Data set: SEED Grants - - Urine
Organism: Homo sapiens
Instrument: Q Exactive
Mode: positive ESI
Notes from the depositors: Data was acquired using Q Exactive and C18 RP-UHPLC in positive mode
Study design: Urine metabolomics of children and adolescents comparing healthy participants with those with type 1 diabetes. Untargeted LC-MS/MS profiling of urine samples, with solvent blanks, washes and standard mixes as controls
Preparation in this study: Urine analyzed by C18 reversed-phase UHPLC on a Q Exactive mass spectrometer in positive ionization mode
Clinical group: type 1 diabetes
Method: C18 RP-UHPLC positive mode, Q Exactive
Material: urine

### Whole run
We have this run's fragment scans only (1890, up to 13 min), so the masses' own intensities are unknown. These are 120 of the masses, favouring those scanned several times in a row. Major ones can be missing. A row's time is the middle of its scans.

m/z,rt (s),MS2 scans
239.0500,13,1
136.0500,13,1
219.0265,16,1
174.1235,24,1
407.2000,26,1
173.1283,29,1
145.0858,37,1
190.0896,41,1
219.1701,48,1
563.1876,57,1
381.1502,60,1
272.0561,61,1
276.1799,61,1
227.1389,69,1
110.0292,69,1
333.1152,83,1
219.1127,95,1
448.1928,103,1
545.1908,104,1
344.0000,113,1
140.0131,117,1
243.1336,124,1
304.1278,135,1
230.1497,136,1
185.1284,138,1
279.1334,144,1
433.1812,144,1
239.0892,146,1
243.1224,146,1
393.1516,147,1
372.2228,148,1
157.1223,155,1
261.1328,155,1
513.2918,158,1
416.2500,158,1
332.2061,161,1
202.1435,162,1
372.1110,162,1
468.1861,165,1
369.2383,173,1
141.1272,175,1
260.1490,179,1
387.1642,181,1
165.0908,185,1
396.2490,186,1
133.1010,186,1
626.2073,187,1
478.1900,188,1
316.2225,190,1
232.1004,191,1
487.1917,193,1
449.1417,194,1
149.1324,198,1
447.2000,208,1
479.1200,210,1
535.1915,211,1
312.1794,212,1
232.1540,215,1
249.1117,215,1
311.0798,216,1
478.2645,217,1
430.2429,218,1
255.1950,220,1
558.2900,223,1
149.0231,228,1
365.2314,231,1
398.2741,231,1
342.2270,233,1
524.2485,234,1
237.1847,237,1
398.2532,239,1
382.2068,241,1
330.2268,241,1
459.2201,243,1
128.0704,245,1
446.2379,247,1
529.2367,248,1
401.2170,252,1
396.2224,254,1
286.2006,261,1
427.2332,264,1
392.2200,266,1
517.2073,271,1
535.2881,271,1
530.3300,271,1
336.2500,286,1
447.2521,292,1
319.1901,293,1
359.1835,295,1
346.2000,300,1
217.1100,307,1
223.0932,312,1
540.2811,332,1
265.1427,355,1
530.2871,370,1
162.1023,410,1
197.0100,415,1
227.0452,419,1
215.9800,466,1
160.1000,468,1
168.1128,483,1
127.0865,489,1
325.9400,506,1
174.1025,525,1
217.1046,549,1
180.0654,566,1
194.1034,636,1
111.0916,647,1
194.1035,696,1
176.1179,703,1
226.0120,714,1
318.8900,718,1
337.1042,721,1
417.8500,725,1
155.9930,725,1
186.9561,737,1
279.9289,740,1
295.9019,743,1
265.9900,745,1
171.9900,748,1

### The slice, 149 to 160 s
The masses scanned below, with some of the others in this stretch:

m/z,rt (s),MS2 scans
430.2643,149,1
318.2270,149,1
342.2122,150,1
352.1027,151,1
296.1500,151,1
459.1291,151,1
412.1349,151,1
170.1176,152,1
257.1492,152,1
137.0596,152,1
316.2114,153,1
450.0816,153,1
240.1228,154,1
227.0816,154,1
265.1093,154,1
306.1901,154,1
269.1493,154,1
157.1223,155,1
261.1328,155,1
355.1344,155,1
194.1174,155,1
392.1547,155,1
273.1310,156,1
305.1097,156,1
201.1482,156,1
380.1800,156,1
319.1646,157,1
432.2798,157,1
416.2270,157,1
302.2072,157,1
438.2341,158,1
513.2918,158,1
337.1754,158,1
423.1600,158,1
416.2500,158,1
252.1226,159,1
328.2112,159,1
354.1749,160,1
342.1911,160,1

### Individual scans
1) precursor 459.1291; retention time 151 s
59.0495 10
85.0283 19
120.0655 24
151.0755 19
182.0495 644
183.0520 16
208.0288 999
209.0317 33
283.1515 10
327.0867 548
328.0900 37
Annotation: [M+H]+ of C16H22N6O8S, probably CSc1nc(NC(=O)NC(C(=O)O)C(C)O)c2ncn(C3OC(CO)C(O)C3O)c2n1. Class: Purine nucleosides.
Possible structures for C16H22N6O8S [M+H]+ (probability): 0.74 CSc1nc(NC(=O)NC(C(=O)O)C(C)O)c2ncn(C3OC(CO)C(O)C3O)c2n1; 0.26 something else
Assigned peaks: 327.0867 = C11H15N6O4S+ from *n1cnc2c(NC(=O)NC(C(=O)O)C(C)O)nc(SC)nc21; 208.0288 = C7H6N5OS+; 182.0495 = C6H8N5S+

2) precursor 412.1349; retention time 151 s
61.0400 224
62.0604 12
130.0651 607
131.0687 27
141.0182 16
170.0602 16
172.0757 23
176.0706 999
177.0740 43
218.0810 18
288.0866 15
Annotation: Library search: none. Formula candidates: C17H22N3O9+ 0.89. Top candidate: [M+H]+ of C17H21N3O9. Assuming C17H22N3O9+: fragment formulas: 176.0706 C10H10NO2+, 130.0651 C9H8N+.

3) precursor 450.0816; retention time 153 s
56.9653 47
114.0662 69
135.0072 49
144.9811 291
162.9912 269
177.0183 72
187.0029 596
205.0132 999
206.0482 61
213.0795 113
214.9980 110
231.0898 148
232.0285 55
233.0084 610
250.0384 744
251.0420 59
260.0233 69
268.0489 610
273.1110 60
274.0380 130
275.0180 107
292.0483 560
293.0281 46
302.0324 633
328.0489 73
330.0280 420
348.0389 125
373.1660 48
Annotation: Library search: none. Formula candidates: C15H22N3O9P2+ 0.16. Fragments with one fitting formula: 114.0662 C4H8N3O+.

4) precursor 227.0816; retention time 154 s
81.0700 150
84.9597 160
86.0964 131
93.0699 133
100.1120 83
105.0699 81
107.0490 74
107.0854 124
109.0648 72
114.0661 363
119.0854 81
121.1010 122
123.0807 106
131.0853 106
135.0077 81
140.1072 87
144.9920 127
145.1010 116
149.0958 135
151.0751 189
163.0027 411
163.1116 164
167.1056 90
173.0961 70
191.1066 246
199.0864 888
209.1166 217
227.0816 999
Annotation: Ion formula probably C13H11N2O2+. This scan alone may not settle the call.

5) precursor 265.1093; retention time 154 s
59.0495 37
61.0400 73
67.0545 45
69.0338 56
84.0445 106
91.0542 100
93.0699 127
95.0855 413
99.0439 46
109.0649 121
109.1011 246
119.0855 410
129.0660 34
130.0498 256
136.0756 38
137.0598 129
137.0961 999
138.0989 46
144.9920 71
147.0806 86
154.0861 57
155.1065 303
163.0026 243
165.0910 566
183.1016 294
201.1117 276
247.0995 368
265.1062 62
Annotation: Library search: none. Formula candidates: C14H18ClN2O+ 0.54. Top candidate: [M+H]+ of C14H17ClN2O. Assuming C14H18ClN2O+: assigned ions: 247.0995 C14H16ClN2+, 147.0806 C10H11O+, 137.0961 C9H13O+, 119.0855 C9H11+, 109.1011 C8H13+, 109.0649 C7H9O+, 95.0855 C7H11+, 93.0699 C7H9+, 91.0542 C7H7+, 84.0445 C4H6NO+, 69.0338 C4H5O+, 67.0545 C5H7+. Precursor loses H2O to 247.0995.

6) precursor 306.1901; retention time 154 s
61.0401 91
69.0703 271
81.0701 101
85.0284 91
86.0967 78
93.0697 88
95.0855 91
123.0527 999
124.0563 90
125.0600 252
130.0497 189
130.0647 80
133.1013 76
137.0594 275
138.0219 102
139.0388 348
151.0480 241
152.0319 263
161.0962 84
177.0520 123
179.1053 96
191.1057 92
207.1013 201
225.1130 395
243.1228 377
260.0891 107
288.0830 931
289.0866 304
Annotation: Ion formula probably C14H28NO6+. This ion alone may not settle the call.
Assigned peaks: 243.1228 = C12H19O5+; 225.1130 = C12H17O4+; 207.1013 = C12H15O3+; 191.1057 = C12H15O2+; 161.0962 = C11H13O+; 139.0388 = C7H7O3+; 137.0594 = C8H9O2+; 133.1013 = C10H13+; 130.0647 = C9H8N+; 130.0497 = C5H8NO3+ loss of C9H20O3; 95.0855 = C7H11+; 93.0697 = C7H9+; 86.0967 = C5H12N+; 85.0284 = C4H5O2+; 81.0701 = C6H9+; 69.0703 = C5H9+

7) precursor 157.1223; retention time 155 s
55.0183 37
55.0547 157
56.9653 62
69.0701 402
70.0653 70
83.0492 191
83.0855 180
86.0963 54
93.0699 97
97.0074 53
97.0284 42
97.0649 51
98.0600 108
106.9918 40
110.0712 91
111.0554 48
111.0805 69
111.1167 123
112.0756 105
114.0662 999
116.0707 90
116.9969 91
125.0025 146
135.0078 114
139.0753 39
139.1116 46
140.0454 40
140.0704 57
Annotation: C9H17O2+; most likely C9H16O2 as [M+H]+. No structure assigned.

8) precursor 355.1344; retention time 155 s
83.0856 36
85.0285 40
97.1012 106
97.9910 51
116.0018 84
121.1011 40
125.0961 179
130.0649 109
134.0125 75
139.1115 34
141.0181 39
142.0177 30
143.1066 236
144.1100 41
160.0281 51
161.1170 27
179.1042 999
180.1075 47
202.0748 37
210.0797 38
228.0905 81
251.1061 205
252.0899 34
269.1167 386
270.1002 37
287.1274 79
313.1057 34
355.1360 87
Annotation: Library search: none. No confident formula. Fragments with one fitting formula: 143.1066 C8H15O2+, 130.0649 C9H8N+, 125.0961 C8H13O+, 97.1012 C7H13+.

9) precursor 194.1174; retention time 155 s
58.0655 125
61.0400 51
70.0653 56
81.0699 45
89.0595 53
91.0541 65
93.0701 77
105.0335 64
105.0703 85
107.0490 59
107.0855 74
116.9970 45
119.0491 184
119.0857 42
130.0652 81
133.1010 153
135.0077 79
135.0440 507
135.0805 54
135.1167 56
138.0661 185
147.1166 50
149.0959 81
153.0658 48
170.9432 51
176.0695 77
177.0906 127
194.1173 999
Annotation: C11H16NO2+; most likely C11H15NO2 as [M+H]+. No structure assigned.
Assigned peaks: 194.1173 = precursor; 177.0906 = C11H13O2+ loss of NH3; 149.0959 = C10H13O+ loss of CH3NO; 135.1167 = C10H15+ loss of CHNO2; 135.0805 = C9H11O+ loss of C2H5NO; 135.0440 = C8H7O2+ loss of C3H9N; 133.1010 = C10H13+ loss of CH3NO2; 130.0652 = C9H8N+; 119.0857 = C9H11+ loss of C2H5NO2; 119.0491 = C8H7O+ loss of C3H9NO; 107.0855 = C8H11+ loss of C3H5NO2; 107.0490 = C7H7O+ loss of C4H9NO; 105.0703 = C8H9+ loss of C3H7NO2; 105.0335 = C7H5O+ loss of C4H11NO; 93.0701 = C7H9+ loss of C4H7NO2; 91.0541 = C7H7+ loss of C4H9NO2; 81.0699 = C6H9+ loss of C5H7NO2; 70.0653 = C4H8N+ loss of C7H8O2; 58.0655 = C3H8N+ loss of C8H8O2

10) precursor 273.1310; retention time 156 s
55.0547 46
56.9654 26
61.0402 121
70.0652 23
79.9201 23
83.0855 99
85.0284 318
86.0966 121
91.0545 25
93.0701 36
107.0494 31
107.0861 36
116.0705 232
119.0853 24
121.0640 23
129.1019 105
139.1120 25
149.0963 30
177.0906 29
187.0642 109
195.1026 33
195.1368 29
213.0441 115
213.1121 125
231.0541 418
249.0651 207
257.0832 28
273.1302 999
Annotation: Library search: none. No confident formula. Fragments with one fitting formula: 149.0963 C10H13O+, 119.0853 C9H11+, 116.0705 C5H10NO2+, 107.0861 C8H11+, 107.0494 C7H7O+, 93.0701 C7H9+, 91.0545 C7H7+, 86.0966 C5H12N+, 83.0855 C6H11+, 70.0652 C4H8N+, 55.0547 C4H7+. Possible markers: 86.0966 (leucine or isoleucine immonium).

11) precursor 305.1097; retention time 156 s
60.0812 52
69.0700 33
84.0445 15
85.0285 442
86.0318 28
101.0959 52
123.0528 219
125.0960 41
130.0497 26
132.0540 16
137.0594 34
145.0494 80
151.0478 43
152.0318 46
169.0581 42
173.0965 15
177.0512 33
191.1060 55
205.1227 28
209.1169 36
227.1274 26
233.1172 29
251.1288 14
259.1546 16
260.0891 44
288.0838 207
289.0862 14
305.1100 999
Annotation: C13H18N2NaO5+; most likely C13H18N2O5 as [M+Na]+. No structure assigned.
Assigned peaks: 305.1100 = precursor; 288.0838 = C13H15NNaO5+ loss of NH3; 260.0891 = C12H15NNaO4+ loss of CH3NO; 209.1169 = C12H17O3+ loss of CHN2NaO2; 191.1060 = C12H15O2+ loss of CH3N2NaO3; 169.0581 = C5H10N2NaO3+ loss of C8H8O2; 152.0318 = C5H7NNaO3+ loss of C8H11NO2; 151.0478 = C5H8N2NaO2+ loss of C8H10O3; 145.0494 = C6H9O4+ loss of C7H9N2NaO; 137.0594 = C8H9O2+ loss of C5H9N2NaO3; 130.0497 = C5H8NO3+ loss of C8H10NNaO2; 125.0960 = C8H13O+ loss of C5H5N2NaO4; 123.0528 = C4H8N2NaO+ loss of C9H10O4; 101.0959 = C6H13O+; 85.0285 = C4H5O2+; 69.0700 = C5H9+; 60.0812 = C3H10N+

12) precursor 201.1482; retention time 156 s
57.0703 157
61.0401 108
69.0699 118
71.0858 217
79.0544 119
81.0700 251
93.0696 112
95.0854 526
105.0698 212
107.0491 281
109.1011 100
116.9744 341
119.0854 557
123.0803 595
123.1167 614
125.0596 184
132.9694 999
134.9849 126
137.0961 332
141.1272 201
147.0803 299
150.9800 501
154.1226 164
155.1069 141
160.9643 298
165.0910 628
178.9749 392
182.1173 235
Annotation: Ion formula probably C11H21O3+.
Assigned peaks: 155.1069 = C9H15O2+ loss of C2H6O; 141.1272 = C9H17O+ loss of C2H4O2; 137.0961 = C9H13O+; 123.1167 = C9H15+ loss of C2H6O3; 123.0803 = C8H11O+; 119.0854 = C9H11+; 109.1011 = C8H13+ loss of C3H8O3; 107.0491 = C7H7O+; 105.0698 = C8H9+; 95.0854 = C7H11+ loss of C4H10O3; 93.0696 = C7H9+; 81.0700 = C6H9+ loss of C5H12O3; 79.0544 = C6H7+; 71.0858 = C5H11+ loss of C6H10O3; 69.0699 = C5H9+ loss of C6H12O3; 57.0703 = C4H9+ loss of C7H12O3

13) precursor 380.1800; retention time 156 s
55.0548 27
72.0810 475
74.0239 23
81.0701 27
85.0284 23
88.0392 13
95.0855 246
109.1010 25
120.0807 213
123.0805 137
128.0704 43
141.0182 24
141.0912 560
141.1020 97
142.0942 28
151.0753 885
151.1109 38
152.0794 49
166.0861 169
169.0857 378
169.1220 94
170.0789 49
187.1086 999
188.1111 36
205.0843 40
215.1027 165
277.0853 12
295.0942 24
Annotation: Tentatively Asp-Val-Phe, CC(C)C(NC(=O)C(N)CC(=O)O)C(=O)NC(Cc1ccccc1)C(=O)O or a related isomer (C18H25N3O6, [M+H]+).
Possible structures for C18H25N3O6 [M+H]+ (probability): 0.29 Asp-Val-Phe, CC(C)C(NC(=O)C(N)CC(=O)O)C(=O)NC(Cc1ccccc1)C(=O)O; 0.71 something else
Assigned peaks: 215.1027 = C9H15N2O4+ loss of C9H11NO2; 187.1086 = C8H15N2O3+ loss of C10H11NO3; 169.1220 = C10H17O2+; 169.0857 = C9H13O3+; 166.0861 = C9H12NO2+; 151.0753 = C9H11O2+; 141.1020 = C7H13N2O+; 141.0912 = C8H13O2+; 128.0704 = C6H10NO2+; 123.0805 = C8H11O+; 120.0807 = C8H10N+; 95.0855 = C7H11+; 72.0810 = C4H10N+

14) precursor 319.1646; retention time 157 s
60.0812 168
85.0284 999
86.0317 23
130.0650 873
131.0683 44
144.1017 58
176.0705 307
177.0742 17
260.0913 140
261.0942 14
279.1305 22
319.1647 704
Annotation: [M+H]+ of C17H22N2O4, probably C[N+](C)(C)CC(CC(=O)[O-])OC(=O)Cc1c[nH]c2ccccc12.
Possible structures for C17H22N2O4 [M+H]+ (probability): 0.72 C[N+](C)(C)CC(CC(=O)[O-])OC(=O)Cc1c[nH]c2ccccc12; 0.28 something else
Assigned peaks: 319.1647 = precursor; 260.0913 = C14H14NO4+ loss of C3H9N; 176.0705 = C10H10NO2+ from *OC(=O)Cc1c[nH]c2ccccc12; 144.1017 = C7H14NO2+ from *C(CC(=O)[O-])C[N+](C)(C)C; 130.0650 = C9H8N+ indolylmethyl (quinolinium); 85.0284 = C4H5O2+ acylcarnitine marker; 60.0812 = C3H10N+ protonated trimethylamine

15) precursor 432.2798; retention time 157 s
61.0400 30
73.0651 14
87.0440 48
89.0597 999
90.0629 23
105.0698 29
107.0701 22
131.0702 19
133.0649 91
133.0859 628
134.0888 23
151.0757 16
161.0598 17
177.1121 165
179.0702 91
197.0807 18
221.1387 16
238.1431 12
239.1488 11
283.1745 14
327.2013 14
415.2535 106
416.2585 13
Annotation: [M+NH4]+ of C18H38O10, probably Nonaethylene glycol, OCCOCCOCCOCCOCCOCCOCCOCCOCCO.
Possible structures for C18H38O10 [M+NH4]+ (probability): 0.87 Nonaethylene glycol, OCCOCCOCCOCCOCCOCCOCCOCCOCCO; 0.13 something else
Assigned peaks: 415.2535 = C18H39O10+ loss of NH3; 179.0702 = C10H11O3+; 177.1121 = C8H17O4+ from *CCOCCOCCOCCO; 133.0859 = C6H13O3+ from *CCOCCOCCO; 133.0649 = C9H9O+; 89.0597 = C4H9O2+ from *CCOCCO; 87.0440 = C4H7O2+

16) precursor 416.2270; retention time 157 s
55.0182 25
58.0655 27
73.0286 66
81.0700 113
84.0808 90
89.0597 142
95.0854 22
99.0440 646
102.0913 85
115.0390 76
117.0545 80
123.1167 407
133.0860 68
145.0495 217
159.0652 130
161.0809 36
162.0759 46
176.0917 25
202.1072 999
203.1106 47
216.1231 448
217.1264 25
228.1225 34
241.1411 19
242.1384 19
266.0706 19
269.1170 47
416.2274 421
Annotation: Ion formula probably C20H34NO8+.
Assigned peaks: 416.2274 = precursor; 269.1170 = C17H17O3+; 216.1231 = C10H18NO4+; 202.1072 = C9H16NO4+; 162.0759 = C6H12NO4+; 159.0652 = C7H11O4+; 145.0495 = C6H9O4+; 133.0860 = C6H13O3+; 123.1167 = C9H15+; 117.0545 = C5H9O3+; 115.0390 = C5H7O3+; 102.0913 = C5H12NO+; 99.0440 = C5H7O2+; 89.0597 = C4H9O2+; 84.0808 = C5H10N+; 81.0700 = C6H9+; 73.0286 = C3H5O2+

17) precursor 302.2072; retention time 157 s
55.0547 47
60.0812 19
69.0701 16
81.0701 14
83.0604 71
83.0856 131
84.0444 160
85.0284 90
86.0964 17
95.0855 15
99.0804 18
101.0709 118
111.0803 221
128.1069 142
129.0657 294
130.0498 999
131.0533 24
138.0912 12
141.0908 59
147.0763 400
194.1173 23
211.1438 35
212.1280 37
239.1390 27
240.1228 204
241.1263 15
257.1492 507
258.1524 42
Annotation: Ion formula probably C14H28N3O4+. This scan alone may not settle the call.
Possible structures for C14H27N3O4 [M+H]+ (probability): 0.11 Ala-Val-Ile, CCC(C)C(NC(=O)C(NC(=O)C(C)N)C(C)C)C(=O)O; 0.08 Ala-Val-Leu, CC(C)CC(NC(=O)C(NC(=O)C(C)N)C(C)C)C(=O)O; 0.81 something else
Assigned peaks: 257.1492 = C12H21N2O4+ loss of C2H7N; 147.0763 = C5H11N2O3+ loss of C9H17NO; 141.0908 = C8H13O2+ loss of C6H15N3O2; 130.0498 = C5H8NO3+ loss of C9H20N2O; 129.0657 = C5H9N2O2+ loss of C9H19NO2; 128.1069 = C7H14NO+ loss of C7H14N2O3; 111.0803 = C7H11O+ loss of C7H17N3O3; 101.0709 = C4H9N2O+; 85.0284 = C4H5O2+; 84.0444 = C4H6NO+; 83.0856 = C6H11+; 83.0604 = C4H7N2+; 55.0547 = C4H7+

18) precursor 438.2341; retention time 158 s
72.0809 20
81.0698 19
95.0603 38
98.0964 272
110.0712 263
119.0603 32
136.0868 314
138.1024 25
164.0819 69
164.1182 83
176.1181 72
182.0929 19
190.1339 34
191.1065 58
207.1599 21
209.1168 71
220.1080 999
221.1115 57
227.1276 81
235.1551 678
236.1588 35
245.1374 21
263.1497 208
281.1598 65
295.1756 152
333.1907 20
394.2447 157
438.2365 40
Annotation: Ion formula probably C20H32N5O6+. This ion alone may not settle the call.
Assigned peaks: 438.2365 = precursor; 394.2447 = C19H32N5O4+ loss of CO2; 295.1756 = C14H23N4O3+ loss of C6H9NO3; 281.1598 = C13H21N4O3+ loss of C7H11NO3; 235.1551 = C12H19N4O+; 227.1276 = C12H19O4+; 220.1080 = C11H14N3O2+; 209.1168 = C12H17O3+; 191.1065 = C12H15O2+; 176.1181 = C10H14N3+; 164.1182 = C9H14N3+; 164.0819 = C8H10N3O+; 136.0868 = C7H10N3+; 110.0712 = C5H8N3+; 98.0964 = C6H12N+

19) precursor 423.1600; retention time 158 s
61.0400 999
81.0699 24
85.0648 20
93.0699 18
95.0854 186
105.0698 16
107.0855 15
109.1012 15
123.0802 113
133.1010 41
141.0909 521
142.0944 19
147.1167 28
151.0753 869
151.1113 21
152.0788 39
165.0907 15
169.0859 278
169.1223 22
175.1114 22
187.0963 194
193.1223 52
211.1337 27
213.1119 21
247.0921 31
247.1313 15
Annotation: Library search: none. Formula candidates: C16H27N2O11+ 0.84. Top candidate: [M+H]+ of C16H26N2O11. Assuming C16H27N2O11+: fragments: 193.1223 C12H17O2+, 187.0963 C9H15O4+, 169.0859 C9H13O3+, 151.0753 C9H11O2+, 141.0909 C8H13O2+, 133.1010 C10H13+, 123.0802 C8H11O+, 95.0854 C7H11+.

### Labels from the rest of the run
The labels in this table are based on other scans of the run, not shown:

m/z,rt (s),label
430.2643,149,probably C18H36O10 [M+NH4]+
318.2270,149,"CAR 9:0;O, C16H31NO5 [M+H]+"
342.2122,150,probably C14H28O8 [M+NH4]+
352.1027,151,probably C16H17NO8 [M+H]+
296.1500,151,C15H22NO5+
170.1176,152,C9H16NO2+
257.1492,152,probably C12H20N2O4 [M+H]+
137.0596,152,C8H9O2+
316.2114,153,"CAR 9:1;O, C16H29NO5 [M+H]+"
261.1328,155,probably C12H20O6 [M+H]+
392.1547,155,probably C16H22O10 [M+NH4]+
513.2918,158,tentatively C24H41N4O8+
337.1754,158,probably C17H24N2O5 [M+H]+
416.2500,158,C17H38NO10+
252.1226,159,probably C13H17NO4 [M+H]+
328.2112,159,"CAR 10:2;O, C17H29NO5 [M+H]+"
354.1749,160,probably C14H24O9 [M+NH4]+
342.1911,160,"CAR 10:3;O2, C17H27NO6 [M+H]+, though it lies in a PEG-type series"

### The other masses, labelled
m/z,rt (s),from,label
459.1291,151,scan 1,"likely CSc1nc(NC(=O)NC(C(=O)O)C(C)O)c2ncn(C3OC(CO)C(O)C3O)c2n1, C16H22N6O8S [M+H]+"
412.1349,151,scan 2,unassigned
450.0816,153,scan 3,unassigned
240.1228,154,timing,probably [M+H-NH3]+ of the molecule that gives 257.1492 (C12H20N2O4)
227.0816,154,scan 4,tentatively C13H11N2O2+
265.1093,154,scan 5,unassigned
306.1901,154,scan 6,tentatively C14H28NO6+
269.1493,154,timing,probably [M+NH4]+ of the molecule that gives 252.1226 (C13H17NO4)
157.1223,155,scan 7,probably C9H16O2 [M+H]+
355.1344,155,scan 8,unassigned
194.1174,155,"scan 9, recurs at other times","probably C11H15NO2 [M+H]+ (perhaps background, or a peak's tail)"
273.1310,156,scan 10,unassigned
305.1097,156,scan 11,probably C13H18N2O5 [M+Na]+
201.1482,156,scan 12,tentatively C11H21O3+
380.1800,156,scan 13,"tentatively Asp-Val-Phe or an isomer, C18H25N3O6 [M+H]+"
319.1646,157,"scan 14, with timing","likely C[N+](C)(C)CC(CC(=O)[O-])OC(=O)Cc1c[nH]c2ccccc12, C17H22N2O4 [M+H]+, though it may just be [M+H-H2O]+ of the molecule that gives 337.1754 (C17H24N2O5)"
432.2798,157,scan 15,"likely Nonaethylene glycol, C18H38O10 [M+NH4]+, usually a lab contaminant"
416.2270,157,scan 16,tentatively C20H34NO8+
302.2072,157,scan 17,tentatively C14H28N3O4+
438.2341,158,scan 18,tentatively C20H32N5O6+
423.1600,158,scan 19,unassigned

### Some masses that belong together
- At 152 s, 2 masses probably come from one molecule, C12H20N2O4: 257.1492 [M+H]+ and 240.1228 [M+H-NH3]+.
- At 159 s, 2 masses probably come from one molecule, C13H17NO4: 252.1226 [M+H]+ and 269.1493 [M+NH4]+.